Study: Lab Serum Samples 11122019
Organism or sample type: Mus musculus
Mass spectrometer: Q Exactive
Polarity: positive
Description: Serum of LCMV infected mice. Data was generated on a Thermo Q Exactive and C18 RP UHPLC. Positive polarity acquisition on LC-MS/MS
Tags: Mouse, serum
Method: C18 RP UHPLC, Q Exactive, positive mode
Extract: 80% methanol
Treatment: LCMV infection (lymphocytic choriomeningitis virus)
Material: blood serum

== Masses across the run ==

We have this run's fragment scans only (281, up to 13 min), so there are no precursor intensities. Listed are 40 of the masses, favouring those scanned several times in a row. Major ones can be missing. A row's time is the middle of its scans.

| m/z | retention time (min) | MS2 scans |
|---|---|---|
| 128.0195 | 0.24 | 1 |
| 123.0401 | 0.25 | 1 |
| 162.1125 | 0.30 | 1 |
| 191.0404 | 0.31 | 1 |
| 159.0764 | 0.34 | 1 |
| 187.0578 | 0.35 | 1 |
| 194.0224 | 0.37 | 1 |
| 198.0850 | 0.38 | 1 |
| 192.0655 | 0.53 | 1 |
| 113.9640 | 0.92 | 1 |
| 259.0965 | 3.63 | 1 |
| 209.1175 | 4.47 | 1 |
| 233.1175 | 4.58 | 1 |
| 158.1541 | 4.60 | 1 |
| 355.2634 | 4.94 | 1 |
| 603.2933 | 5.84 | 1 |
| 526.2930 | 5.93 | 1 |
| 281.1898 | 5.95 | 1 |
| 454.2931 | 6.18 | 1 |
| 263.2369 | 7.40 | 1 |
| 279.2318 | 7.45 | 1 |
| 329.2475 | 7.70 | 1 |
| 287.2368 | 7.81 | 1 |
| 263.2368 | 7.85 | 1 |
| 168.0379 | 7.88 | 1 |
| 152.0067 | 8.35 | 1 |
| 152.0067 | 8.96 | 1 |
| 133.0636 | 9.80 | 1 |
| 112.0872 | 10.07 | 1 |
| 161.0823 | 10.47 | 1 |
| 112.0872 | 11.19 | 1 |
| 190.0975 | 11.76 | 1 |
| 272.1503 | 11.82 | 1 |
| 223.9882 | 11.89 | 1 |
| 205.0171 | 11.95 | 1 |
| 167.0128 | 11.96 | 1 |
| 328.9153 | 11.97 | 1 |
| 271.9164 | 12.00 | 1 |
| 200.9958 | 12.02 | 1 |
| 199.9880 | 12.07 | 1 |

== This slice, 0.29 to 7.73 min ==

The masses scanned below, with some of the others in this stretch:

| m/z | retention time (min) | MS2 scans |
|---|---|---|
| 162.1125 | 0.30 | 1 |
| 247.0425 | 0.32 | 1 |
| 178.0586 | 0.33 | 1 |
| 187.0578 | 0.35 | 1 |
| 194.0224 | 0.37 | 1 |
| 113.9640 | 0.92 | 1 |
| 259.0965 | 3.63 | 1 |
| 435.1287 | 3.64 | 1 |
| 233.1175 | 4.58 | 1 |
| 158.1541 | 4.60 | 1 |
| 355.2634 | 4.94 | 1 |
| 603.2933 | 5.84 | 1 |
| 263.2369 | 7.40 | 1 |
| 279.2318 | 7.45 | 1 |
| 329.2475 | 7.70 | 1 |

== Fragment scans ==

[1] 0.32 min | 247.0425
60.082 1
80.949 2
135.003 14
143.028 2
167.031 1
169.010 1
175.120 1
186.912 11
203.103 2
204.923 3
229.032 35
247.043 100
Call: C7H12NaO8+; most likely C7H12O8 as [M+Na]+. No structure assigned.
Assigned peaks: 247.043 precursor; 229.032 C7H10NaO7+ loss of H2O; 167.031 C6H8NaO4+ loss of CH4O4
Structure candidates for C7H12O8 [M+Na]+, most likely first: 2,3-dihydroxy-3-(3,4,5-trihydroxyoxolan-2-yl)propanoic acid, O=C(O)C(O)C(O)C1OC(O)C(O)C1O 8%; 2,3,4,5,6-pentahydroxy-7-oxoheptanoic acid, O=CC(O)C(O)C(O)C(O)C(O)C(=O)O 7%; 2,3,4,5-tetrahydroxyheptanedioic acid, O=C(O)CC(O)C(O)C(O)C(O)C(=O)O 7%; something else 78%

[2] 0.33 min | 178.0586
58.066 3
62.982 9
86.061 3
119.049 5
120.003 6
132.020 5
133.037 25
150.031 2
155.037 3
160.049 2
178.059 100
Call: C6H9N3O2, seen as [M+Na]+; assigned to histidine, NC(Cc1c[nH]cn1)C(=O)O.
Assigned peaks: 178.059 precursor; 160.049 C6H7N3NaO+ loss of H2O; 133.037 C5H6N2NaO+ loss of CH3NO; 86.061 C4H8NO+ loss of C2HN2NaO; 58.066 C3H8N+
Structure candidates for C6H9N3O2 [M+Na]+, most likely first: histidine, NC(Cc1c[nH]cn1)C(=O)O 92%; something else 8%

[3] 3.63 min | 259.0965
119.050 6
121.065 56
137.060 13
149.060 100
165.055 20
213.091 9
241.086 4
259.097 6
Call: The ion is C15H15O4+.
Assigned peaks: 259.097 precursor; 241.086 C15H13O3+ loss of H2O; 213.091 C14H13O2+ loss of CH2O2; 165.055 C9H9O3+ loss of C6H6O; 149.060 C9H9O2+; 137.060 C8H9O2+; 121.065 C8H9O+; 119.050 C8H7O+

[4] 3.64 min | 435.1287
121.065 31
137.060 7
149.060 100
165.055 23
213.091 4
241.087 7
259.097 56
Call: C21H23O10+; most likely C21H22O10 as [M+H]+. No structure assigned.
Assigned peaks: 259.097 C15H15O4+; 241.087 C15H13O3+; 213.091 C14H13O2+; 165.055 C9H9O3+; 149.060 C9H9O2+; 137.060 C8H9O2+; 121.065 C8H9O+
Structure candidates for C21H22O10 [M+H]+, most likely first: CC(C(=O)c1ccc(OC2OC(C(=O)O)C(O)C(O)C2O)cc1O)c1ccc(O)cc1 23%; something else 77%

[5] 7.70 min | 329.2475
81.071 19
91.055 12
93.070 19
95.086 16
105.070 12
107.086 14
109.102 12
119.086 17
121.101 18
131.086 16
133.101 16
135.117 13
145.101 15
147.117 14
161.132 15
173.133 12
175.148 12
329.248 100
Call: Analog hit: FA 20:4;O | [M+H-H2O]+ | delta +26.0157 | +C2H2. That gives C22H33O2+. Likely change: C2H2 more (two carbons and a double bond). The formula is firmer than the structure.
Assigned peaks: 329.248 precursor; 175.148 C13H19+; 173.133 C13H17+; 161.132 C12H17+; 147.117 C11H15+; 145.101 C11H13+; 135.117 C10H15+; 133.101 C10H13+; 131.086 C10H11+; 121.101 C9H13+; 119.086 C9H11+; 109.102 C8H13+; 107.086 C8H11+; 105.070 C8H9+; 95.086 C7H11+; 93.070 C7H9+; 91.055 C7H7+; 81.071 C6H9+

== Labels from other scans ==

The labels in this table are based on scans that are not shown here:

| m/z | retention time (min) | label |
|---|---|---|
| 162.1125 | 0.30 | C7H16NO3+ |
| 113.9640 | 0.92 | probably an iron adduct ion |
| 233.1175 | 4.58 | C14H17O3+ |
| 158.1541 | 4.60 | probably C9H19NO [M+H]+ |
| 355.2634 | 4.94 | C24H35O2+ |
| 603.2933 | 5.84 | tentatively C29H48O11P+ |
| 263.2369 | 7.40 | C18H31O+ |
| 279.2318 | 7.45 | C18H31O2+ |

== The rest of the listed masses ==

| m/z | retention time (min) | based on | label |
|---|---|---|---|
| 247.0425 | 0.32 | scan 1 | probably C7H12O8 [M+Na]+ |
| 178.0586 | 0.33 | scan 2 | histidine, C6H9N3O2 [M+Na]+ |
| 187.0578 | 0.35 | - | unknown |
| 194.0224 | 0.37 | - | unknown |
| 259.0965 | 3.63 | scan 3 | C15H15O4+ |
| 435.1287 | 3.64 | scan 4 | probably C21H22O10 [M+H]+ |
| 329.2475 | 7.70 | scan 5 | C22H33O2+ |